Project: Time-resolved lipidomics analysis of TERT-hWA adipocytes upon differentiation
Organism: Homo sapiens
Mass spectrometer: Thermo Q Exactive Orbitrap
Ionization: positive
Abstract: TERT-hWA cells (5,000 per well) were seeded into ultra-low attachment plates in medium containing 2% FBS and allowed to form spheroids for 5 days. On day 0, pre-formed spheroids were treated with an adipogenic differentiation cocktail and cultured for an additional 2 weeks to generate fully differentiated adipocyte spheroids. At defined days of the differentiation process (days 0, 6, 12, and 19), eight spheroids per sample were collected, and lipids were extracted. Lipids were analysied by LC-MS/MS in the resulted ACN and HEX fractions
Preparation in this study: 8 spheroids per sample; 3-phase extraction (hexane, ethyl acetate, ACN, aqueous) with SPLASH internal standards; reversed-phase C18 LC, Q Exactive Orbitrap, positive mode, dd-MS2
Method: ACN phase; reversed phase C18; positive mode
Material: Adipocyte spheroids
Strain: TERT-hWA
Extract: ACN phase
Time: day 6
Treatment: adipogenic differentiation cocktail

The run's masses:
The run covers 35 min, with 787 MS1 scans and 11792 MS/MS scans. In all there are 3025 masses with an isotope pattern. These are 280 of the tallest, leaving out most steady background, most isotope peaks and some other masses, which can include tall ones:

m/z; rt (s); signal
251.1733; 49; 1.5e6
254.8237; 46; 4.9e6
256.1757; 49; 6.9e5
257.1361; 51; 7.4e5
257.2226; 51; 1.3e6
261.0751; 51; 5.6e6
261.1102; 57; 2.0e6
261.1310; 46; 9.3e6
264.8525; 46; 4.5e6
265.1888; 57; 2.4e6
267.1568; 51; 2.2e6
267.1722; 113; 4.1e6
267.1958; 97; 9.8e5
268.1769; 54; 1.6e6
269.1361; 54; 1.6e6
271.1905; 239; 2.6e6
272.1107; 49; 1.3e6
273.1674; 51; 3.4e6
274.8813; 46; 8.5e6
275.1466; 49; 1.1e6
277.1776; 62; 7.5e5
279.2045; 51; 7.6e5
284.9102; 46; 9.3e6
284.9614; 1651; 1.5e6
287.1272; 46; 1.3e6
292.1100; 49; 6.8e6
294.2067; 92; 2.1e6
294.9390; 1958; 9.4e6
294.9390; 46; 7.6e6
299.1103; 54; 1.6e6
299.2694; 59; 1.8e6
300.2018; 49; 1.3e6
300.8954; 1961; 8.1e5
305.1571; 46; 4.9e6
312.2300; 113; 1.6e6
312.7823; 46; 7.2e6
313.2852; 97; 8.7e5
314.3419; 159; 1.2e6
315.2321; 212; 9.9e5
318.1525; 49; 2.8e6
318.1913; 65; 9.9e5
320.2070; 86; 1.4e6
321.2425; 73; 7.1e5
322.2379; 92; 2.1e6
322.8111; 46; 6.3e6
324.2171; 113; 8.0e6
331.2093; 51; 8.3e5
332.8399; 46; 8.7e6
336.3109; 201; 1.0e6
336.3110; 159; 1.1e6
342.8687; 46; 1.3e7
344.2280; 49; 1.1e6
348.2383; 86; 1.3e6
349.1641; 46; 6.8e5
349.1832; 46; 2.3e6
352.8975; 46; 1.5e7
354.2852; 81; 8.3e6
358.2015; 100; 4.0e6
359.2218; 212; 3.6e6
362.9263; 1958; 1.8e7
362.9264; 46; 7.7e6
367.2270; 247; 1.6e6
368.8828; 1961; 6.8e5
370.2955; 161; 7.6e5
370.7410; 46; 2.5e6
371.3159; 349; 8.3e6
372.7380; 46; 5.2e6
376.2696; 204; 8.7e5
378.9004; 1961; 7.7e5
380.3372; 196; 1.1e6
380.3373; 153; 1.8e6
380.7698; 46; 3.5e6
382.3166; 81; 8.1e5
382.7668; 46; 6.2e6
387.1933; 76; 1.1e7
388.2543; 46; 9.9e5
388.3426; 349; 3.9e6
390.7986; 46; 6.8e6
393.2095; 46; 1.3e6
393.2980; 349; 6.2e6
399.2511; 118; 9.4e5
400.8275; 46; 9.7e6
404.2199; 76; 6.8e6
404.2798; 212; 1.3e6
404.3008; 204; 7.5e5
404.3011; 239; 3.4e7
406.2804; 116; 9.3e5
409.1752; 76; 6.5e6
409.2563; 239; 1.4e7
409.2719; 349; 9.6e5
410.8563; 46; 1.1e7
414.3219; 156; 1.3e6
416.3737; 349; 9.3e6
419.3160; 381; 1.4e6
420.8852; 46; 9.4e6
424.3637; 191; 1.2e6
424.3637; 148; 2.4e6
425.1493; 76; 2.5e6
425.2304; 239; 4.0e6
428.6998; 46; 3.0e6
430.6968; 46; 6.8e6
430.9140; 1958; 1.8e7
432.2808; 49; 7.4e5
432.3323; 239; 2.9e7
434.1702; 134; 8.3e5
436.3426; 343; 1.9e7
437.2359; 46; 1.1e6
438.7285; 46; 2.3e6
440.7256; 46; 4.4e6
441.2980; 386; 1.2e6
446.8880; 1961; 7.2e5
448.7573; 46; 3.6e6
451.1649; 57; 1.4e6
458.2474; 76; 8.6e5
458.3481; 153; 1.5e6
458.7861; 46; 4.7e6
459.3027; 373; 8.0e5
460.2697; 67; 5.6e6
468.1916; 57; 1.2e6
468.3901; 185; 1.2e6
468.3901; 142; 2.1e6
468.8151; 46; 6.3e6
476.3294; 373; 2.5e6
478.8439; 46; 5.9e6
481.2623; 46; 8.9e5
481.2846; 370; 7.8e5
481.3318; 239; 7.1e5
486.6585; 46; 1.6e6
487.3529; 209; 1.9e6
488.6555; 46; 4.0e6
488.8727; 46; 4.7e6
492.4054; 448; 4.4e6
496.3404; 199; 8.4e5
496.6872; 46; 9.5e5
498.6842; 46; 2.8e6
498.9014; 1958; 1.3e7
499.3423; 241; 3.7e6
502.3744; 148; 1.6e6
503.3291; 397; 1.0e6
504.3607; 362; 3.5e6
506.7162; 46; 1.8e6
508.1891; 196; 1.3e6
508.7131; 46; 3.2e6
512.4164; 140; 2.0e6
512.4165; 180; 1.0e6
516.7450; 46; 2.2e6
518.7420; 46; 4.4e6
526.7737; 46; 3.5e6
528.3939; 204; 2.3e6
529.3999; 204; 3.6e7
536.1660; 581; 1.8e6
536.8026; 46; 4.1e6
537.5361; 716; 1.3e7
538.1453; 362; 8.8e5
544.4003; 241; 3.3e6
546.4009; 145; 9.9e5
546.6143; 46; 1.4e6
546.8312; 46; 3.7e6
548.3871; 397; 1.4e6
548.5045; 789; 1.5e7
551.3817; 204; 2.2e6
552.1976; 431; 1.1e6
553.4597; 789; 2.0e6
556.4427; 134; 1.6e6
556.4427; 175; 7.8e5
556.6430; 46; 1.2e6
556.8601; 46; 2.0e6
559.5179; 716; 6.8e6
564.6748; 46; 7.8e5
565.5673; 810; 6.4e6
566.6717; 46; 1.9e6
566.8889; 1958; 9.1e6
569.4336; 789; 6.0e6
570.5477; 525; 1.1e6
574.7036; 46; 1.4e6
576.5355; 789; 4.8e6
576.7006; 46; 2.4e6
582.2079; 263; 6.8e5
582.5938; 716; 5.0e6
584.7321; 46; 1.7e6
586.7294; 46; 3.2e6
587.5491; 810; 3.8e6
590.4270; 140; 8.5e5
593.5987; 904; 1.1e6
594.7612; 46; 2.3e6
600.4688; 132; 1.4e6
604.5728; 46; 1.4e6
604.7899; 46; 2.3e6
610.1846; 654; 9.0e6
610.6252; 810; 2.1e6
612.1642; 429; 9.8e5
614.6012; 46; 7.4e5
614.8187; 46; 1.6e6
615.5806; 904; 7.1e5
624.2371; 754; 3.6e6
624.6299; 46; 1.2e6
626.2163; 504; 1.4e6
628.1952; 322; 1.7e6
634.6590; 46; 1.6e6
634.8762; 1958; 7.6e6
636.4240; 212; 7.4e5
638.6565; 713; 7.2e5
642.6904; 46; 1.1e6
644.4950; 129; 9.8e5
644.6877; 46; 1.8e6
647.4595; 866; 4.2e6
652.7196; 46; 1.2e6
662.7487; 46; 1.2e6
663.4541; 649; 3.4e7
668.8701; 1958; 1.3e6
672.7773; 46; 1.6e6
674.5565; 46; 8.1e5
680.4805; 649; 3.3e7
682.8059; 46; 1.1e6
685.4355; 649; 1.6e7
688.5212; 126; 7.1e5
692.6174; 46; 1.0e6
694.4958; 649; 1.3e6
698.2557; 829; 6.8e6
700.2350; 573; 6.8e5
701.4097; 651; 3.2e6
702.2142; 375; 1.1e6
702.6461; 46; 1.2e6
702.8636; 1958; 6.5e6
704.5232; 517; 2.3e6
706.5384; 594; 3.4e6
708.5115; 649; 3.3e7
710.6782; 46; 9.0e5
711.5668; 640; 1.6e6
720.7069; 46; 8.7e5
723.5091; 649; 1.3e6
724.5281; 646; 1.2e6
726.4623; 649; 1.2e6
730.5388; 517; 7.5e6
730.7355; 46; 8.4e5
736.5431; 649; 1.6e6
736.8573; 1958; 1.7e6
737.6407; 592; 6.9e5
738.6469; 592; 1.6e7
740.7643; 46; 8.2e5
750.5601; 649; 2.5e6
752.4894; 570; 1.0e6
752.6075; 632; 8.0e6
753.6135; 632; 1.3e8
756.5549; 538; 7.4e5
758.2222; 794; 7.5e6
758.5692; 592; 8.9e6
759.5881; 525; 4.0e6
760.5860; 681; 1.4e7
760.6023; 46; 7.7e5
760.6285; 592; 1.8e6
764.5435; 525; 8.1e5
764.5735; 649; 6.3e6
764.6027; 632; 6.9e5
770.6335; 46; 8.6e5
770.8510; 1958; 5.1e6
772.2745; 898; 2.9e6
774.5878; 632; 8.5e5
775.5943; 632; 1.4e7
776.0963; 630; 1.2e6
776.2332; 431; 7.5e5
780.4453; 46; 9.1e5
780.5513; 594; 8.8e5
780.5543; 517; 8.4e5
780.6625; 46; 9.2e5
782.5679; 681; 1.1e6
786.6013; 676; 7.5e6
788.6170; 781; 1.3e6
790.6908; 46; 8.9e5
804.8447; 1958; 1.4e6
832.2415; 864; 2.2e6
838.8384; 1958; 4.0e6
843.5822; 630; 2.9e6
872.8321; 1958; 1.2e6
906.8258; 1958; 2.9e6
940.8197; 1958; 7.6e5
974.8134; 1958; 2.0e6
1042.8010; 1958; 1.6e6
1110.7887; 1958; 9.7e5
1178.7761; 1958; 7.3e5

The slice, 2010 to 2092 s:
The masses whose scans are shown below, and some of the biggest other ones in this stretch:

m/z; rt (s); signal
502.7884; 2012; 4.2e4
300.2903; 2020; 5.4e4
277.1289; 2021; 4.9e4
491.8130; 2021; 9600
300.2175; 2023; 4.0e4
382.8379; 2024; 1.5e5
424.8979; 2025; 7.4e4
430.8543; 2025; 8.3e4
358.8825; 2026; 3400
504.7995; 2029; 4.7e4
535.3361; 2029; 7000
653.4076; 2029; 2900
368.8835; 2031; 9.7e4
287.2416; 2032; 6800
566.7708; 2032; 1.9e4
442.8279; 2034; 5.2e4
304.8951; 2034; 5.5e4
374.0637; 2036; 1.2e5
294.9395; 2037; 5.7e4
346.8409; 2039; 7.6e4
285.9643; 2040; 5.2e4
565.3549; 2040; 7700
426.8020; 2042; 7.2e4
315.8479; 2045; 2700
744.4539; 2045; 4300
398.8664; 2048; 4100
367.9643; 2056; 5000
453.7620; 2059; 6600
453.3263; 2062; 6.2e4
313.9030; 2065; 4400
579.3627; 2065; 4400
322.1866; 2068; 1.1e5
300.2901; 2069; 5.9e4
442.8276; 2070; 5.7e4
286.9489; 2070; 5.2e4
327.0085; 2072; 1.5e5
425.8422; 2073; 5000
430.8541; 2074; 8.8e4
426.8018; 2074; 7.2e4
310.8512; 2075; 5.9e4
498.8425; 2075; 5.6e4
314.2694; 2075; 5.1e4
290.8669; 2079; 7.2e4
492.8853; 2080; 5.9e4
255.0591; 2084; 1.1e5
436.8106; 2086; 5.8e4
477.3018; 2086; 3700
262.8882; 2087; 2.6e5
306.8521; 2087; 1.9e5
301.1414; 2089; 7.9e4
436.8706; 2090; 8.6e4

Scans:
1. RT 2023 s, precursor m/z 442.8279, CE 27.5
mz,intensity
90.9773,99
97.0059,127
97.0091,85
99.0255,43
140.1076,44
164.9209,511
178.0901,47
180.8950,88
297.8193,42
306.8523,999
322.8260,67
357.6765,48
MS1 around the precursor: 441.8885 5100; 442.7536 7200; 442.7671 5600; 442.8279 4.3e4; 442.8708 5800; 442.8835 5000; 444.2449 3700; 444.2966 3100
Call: Reads as inorganic or metal-containing ion.

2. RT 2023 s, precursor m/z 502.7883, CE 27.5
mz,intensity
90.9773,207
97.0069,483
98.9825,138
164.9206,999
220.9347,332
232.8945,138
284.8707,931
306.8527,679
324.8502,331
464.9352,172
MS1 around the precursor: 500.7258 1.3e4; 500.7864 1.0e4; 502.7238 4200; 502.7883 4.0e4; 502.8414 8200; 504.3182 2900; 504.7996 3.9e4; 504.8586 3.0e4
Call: Reads as inorganic or metal-containing ion.

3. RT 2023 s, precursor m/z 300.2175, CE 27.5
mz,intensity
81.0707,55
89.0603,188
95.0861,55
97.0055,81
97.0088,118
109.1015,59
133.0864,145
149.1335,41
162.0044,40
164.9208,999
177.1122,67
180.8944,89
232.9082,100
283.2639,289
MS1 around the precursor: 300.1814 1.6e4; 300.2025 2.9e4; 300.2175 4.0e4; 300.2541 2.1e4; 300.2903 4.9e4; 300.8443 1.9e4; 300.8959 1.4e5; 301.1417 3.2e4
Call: Tentative composition C16H30NO4+. The call may need more than this one scan. Much of the strong signal is not assigned to this ion. The spectrum may be mixed.

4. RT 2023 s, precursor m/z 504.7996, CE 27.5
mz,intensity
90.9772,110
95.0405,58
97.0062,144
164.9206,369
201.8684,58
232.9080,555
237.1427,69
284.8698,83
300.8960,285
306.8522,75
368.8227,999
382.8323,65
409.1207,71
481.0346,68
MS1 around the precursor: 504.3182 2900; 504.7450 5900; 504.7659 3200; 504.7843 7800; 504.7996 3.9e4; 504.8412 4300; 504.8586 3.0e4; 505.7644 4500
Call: Reads as inorganic or metal-containing ion. The spectrum may be mixed.

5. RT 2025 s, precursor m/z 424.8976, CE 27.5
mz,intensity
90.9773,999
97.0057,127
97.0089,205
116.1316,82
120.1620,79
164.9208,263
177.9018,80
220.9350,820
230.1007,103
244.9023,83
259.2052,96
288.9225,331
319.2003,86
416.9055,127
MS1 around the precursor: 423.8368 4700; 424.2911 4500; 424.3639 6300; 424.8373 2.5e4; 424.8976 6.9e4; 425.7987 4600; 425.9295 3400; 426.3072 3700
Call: Reads as inorganic or metal-containing ion. A better scan would help confirm this.

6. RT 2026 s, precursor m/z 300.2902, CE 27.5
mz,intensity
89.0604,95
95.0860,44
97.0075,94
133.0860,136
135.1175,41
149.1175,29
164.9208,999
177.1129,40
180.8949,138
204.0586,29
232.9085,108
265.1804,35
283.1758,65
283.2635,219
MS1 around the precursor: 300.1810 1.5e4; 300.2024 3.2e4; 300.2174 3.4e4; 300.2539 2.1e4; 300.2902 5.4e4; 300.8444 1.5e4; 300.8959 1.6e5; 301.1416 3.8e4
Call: Tentative composition C18H38NO2+. Much of the strong signal is not assigned to this ion. The spectrum may be mixed.

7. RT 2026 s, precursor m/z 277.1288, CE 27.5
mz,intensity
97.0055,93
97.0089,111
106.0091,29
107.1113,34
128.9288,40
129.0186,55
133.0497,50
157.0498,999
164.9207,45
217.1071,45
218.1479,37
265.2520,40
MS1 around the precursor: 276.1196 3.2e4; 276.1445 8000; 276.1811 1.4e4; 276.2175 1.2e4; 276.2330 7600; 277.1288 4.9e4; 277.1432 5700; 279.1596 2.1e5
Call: Likely Triethyl citrate, CCOC(=O)CC(O)(CC(=O)OCC)C(=O)OCC (C12H20O7, [M+H]+). Likely class: Carboxylic acids and derivatives.
Candidates for C12H20O7 [M+H]+, with the chance of each: Triethyl citrate, CCOC(=O)CC(O)(CC(=O)OCC)C(=O)OCC (83%) | something else (17%)
Annotated peaks: m/z 217.1071 C10H17O5+ (loss of C2H4O2) | m/z 157.0498 C7H9O4+ (loss of C5H12O3) | m/z 133.0497 C5H9O4+ (loss of C7H12O3) | m/z 129.0186 C5H5O4+ (loss of C7H16O3)

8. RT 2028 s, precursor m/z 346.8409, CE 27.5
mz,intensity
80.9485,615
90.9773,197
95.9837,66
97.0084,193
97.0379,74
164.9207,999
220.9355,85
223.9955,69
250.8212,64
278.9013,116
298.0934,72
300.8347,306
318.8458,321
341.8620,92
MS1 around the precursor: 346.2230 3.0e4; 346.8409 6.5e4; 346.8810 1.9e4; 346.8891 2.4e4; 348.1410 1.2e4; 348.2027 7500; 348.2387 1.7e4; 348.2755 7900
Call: Reads as inorganic or metal-containing ion.

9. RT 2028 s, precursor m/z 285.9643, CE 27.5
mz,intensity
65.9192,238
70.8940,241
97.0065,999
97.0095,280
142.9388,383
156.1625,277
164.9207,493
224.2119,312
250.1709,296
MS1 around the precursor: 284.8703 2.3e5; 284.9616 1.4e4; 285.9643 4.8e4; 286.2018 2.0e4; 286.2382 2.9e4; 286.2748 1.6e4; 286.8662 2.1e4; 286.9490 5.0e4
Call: Reads as inorganic or metal-containing ion. A better scan would help confirm this. The spectrum may be mixed.

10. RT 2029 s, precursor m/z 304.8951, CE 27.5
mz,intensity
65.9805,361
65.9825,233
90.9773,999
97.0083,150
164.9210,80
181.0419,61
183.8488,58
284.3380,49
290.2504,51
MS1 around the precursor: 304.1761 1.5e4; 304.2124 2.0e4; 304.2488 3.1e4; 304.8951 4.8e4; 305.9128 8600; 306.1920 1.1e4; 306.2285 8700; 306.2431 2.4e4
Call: Reads as inorganic or metal-containing ion.

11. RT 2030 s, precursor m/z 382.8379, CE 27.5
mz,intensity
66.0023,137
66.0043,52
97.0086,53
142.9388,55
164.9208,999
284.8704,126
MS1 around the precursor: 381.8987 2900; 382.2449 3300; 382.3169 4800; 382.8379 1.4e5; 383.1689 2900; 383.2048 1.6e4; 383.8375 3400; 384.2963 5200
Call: Reads as inorganic or metal-containing ion.

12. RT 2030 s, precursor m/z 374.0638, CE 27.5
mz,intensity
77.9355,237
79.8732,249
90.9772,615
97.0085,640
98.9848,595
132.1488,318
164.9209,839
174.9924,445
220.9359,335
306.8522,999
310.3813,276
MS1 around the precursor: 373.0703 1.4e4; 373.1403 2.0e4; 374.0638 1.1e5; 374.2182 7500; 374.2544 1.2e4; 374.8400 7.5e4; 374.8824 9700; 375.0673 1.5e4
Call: Reads as inorganic or metal-containing ion.

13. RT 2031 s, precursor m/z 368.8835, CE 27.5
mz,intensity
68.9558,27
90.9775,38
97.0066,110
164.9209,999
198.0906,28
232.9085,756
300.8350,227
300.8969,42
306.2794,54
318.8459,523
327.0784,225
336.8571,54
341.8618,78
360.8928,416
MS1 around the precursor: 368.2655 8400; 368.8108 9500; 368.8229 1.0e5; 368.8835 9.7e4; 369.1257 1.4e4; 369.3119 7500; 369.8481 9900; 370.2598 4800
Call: Reads as inorganic or metal-containing ion. The spectrum may be mixed.

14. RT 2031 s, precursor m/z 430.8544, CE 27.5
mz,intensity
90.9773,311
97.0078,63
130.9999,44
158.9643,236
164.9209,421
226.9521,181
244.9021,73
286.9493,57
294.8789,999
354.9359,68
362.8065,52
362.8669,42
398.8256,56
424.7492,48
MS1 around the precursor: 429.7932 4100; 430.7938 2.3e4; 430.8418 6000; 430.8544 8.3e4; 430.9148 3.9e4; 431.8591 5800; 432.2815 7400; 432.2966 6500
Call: Reads as inorganic or metal-containing ion.

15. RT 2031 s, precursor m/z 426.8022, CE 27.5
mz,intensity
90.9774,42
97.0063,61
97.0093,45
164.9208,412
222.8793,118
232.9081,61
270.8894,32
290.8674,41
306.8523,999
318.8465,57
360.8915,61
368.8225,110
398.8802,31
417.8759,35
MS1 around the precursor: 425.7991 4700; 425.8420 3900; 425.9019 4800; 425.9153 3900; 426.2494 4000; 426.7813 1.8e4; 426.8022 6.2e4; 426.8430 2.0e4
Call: Reads as inorganic or metal-containing ion.

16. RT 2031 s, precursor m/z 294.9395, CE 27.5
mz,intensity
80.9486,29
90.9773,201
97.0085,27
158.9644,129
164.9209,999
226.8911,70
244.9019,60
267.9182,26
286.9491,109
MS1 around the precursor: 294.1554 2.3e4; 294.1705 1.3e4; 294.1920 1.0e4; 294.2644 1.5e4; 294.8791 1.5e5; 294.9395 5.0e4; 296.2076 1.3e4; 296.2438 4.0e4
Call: Reads as salt cluster ion. A better scan would help confirm this. The spectrum may be mixed.

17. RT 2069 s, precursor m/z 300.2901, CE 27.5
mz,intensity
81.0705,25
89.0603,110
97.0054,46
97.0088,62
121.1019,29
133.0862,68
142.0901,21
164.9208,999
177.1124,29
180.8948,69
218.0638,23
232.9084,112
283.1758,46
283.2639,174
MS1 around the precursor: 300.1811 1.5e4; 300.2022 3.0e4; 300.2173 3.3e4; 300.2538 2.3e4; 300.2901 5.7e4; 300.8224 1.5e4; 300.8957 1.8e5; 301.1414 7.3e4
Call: Tentative composition C18H38NO2+. Much of the strong signal is not assigned to this ion. The spectrum may be mixed.

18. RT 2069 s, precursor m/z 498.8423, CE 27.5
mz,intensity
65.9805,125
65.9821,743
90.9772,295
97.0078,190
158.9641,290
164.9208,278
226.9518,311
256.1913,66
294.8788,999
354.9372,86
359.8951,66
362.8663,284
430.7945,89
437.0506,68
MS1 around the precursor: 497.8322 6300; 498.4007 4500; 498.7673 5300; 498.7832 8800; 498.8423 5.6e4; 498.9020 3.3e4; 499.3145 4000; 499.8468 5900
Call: Reads as inorganic or metal-containing ion.

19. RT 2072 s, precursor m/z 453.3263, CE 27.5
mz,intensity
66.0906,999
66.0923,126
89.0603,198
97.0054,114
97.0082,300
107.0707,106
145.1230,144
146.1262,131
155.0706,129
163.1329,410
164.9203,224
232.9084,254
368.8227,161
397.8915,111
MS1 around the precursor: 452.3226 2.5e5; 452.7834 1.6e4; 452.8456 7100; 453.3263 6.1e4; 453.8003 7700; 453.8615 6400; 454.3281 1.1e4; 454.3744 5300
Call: Composition C22H46NO8+; not identified further. What was isolated is the M+1 isotope of that ion.

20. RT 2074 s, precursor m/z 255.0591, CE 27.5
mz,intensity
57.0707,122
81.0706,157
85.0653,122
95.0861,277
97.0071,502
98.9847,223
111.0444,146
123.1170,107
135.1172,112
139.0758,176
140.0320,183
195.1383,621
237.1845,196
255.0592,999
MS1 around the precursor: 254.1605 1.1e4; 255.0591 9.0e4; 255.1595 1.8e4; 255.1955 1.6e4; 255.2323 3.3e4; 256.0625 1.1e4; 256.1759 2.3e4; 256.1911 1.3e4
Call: No annotation.

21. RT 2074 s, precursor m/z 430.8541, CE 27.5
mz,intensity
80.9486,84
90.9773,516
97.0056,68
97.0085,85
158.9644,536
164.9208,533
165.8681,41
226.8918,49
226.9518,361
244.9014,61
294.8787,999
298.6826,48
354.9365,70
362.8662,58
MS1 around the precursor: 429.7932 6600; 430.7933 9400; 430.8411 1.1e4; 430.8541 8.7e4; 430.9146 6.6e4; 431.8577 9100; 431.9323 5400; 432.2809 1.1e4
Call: Reads as inorganic or metal-containing ion. The spectrum may be mixed.

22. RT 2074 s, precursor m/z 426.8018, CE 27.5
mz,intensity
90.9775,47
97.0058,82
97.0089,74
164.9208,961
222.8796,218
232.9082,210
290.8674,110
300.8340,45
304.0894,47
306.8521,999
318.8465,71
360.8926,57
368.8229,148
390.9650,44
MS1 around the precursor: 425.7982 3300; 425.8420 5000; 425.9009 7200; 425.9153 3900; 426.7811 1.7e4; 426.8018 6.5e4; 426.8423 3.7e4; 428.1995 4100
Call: Reads as inorganic or metal-containing ion.

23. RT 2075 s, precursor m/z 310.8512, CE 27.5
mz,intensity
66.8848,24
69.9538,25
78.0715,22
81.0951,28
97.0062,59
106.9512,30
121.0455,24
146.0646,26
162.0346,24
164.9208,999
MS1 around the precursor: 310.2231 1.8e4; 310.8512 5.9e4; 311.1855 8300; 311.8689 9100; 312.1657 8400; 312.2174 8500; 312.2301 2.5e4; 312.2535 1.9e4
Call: Reads as inorganic or metal-containing ion. A better scan would help confirm this.

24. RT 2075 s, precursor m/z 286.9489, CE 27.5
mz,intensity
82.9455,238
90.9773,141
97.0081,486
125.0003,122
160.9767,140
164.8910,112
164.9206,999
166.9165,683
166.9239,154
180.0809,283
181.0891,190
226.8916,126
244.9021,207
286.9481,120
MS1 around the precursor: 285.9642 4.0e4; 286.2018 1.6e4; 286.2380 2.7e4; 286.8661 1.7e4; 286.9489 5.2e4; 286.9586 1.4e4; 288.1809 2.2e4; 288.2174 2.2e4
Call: Reads as inorganic or metal-containing ion. The spectrum may be mixed.

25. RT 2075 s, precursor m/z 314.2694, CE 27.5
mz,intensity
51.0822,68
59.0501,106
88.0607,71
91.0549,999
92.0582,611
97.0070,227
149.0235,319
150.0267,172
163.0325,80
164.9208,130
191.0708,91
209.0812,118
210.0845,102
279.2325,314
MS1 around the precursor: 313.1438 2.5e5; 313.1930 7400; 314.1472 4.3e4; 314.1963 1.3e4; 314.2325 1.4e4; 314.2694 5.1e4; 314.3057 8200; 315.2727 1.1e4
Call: Tentatively the lipid FA 18:2;O (C18H32O3, [M+NH4]+). The spectrum may be mixed.

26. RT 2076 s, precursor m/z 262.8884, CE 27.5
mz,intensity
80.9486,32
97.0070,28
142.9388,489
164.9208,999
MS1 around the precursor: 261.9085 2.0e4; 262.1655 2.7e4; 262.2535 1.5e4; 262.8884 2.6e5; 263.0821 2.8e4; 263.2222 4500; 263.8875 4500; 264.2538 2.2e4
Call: Reads as inorganic or metal-containing ion.

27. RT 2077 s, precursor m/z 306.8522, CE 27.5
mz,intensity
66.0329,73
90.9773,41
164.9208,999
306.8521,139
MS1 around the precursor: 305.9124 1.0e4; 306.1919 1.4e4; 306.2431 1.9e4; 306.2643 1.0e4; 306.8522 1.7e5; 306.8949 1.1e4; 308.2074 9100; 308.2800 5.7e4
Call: Reads as inorganic or metal-containing ion.

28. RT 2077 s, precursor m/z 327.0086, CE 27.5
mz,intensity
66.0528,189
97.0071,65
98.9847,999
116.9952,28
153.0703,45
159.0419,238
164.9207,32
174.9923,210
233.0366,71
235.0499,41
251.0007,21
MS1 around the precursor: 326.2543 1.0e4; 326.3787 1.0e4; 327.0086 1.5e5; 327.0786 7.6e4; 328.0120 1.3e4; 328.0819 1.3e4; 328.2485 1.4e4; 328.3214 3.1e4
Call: Tentative composition C9H19Cl3O4P+.

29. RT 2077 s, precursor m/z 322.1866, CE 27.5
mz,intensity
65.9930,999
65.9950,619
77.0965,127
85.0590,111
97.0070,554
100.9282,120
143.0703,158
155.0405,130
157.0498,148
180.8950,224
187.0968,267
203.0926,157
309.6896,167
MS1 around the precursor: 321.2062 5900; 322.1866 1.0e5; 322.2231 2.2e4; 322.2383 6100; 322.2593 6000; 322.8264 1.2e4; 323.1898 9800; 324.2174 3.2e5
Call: Low-mass fragments fit 143.0703 C7H11O3+.

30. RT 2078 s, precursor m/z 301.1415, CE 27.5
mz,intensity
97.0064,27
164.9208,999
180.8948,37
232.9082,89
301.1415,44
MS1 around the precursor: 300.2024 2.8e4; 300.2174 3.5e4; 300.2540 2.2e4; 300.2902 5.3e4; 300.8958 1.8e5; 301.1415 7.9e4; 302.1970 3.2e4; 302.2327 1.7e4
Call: Composition C16H22NaO4+; not identified further. This ion alone may not settle the call. Much of the strong signal is not assigned to this ion. The spectrum may be mixed.

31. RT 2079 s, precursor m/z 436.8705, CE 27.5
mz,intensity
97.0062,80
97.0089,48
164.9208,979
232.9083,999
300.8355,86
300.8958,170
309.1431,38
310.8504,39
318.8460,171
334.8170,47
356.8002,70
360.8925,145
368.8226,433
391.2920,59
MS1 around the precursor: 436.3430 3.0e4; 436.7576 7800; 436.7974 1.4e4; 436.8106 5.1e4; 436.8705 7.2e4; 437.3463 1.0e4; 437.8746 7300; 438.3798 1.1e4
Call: Reads as inorganic or metal-containing ion. The spectrum may be mixed.

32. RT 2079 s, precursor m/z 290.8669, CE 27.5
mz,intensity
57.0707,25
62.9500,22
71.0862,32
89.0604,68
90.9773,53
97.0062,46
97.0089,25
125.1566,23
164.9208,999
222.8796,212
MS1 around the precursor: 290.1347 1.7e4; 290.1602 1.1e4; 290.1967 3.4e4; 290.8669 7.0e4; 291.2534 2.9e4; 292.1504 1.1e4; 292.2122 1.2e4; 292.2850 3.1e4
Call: Reads as inorganic or metal-containing ion.

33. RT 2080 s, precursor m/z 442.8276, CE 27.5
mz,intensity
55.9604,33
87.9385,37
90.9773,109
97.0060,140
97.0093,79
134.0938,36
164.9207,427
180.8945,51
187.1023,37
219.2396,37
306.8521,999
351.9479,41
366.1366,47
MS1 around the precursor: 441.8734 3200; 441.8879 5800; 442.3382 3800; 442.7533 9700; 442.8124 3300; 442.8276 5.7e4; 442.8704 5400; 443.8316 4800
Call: Reads as inorganic or metal-containing ion.

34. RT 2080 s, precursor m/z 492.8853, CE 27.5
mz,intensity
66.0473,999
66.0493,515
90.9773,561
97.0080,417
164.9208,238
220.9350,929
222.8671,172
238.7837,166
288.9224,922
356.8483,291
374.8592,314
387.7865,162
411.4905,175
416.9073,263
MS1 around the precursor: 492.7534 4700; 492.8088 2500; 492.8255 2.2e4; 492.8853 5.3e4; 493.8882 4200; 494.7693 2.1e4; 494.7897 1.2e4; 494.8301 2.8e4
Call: Reads as inorganic or metal-containing ion.

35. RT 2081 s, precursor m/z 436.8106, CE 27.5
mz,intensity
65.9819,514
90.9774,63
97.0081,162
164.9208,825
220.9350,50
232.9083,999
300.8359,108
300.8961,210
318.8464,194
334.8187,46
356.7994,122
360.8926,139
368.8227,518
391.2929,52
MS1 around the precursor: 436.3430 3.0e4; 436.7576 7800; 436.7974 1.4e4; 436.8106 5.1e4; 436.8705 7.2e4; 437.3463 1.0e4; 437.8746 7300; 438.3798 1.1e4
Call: Reads as inorganic or metal-containing ion. The spectrum may be mixed.

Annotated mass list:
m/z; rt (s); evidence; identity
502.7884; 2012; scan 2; probably an inorganic or metal-containing ion
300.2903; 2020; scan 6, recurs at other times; tentatively C18H38NO2+ (the spectrum may be mixed) (perhaps background, or a peak's tail)
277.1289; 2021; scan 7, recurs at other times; likely Triethyl citrate, C12H20O7 [M+H]+, usually a lab contaminant (perhaps background, or a peak's tail)
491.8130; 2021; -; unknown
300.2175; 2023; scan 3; tentatively C16H30NO4+ (the spectrum may be mixed)
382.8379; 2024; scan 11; probably an inorganic or metal-containing ion
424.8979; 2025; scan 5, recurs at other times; probably an inorganic or metal-containing ion (perhaps background, or a peak's tail)
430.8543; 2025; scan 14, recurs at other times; probably an inorganic or metal-containing ion (perhaps background, or a peak's tail)
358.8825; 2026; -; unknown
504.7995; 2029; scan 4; probably an inorganic or metal-containing ion
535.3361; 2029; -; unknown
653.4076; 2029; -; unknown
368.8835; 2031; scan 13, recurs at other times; probably an inorganic or metal-containing ion (perhaps background, or a peak's tail)
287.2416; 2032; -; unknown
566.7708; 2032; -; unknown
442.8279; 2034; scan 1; probably an inorganic or metal-containing ion
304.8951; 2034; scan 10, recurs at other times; probably an inorganic or metal-containing ion (perhaps background, or a peak's tail)
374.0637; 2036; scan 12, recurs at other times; probably an inorganic or metal-containing ion (perhaps background, or a peak's tail)
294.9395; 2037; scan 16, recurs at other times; probably a salt cluster ion (perhaps background, or a peak's tail)
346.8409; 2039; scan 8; probably an inorganic or metal-containing ion
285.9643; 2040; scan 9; probably an inorganic or metal-containing ion
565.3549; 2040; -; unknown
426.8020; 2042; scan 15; probably an inorganic or metal-containing ion
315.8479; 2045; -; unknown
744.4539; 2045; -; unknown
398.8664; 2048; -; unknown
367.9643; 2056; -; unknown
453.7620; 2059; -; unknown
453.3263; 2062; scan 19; perhaps an isotope peak of C22H46NO8+
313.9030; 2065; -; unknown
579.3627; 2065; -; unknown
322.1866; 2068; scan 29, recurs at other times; unknown (perhaps background, or a peak's tail)
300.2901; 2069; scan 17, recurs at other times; tentatively C18H38NO2+ (the spectrum may be mixed) (perhaps background, or a peak's tail)
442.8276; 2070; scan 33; probably an inorganic or metal-containing ion
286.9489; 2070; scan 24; probably an inorganic or metal-containing ion
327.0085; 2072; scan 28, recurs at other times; tentatively C9H19Cl3O4P+ (perhaps background, or a peak's tail)
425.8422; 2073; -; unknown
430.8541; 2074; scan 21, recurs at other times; probably an inorganic or metal-containing ion (perhaps background, or a peak's tail)
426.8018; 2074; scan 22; probably an inorganic or metal-containing ion
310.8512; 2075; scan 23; probably an inorganic or metal-containing ion
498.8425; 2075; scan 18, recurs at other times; probably an inorganic or metal-containing ion (perhaps background, or a peak's tail)
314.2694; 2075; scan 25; tentatively FA 18:2;O, C18H32O3 [M+NH4]+ (the spectrum may be mixed)
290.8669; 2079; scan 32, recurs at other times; probably an inorganic or metal-containing ion (perhaps background, or a peak's tail)
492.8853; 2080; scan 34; probably an inorganic or metal-containing ion
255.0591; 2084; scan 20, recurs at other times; unknown (perhaps background, or a peak's tail)
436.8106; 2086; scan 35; probably an inorganic or metal-containing ion
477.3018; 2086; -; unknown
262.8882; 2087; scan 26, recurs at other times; probably an inorganic or metal-containing ion (perhaps background, or a peak's tail)
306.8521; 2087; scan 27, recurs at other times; probably an inorganic or metal-containing ion (perhaps background, or a peak's tail)
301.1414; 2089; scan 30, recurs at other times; probably C16H22NaO4+ (the spectrum may be mixed) (perhaps background, or a peak's tail)
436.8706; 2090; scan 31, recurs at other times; probably an inorganic or metal-containing ion (perhaps background, or a peak's tail)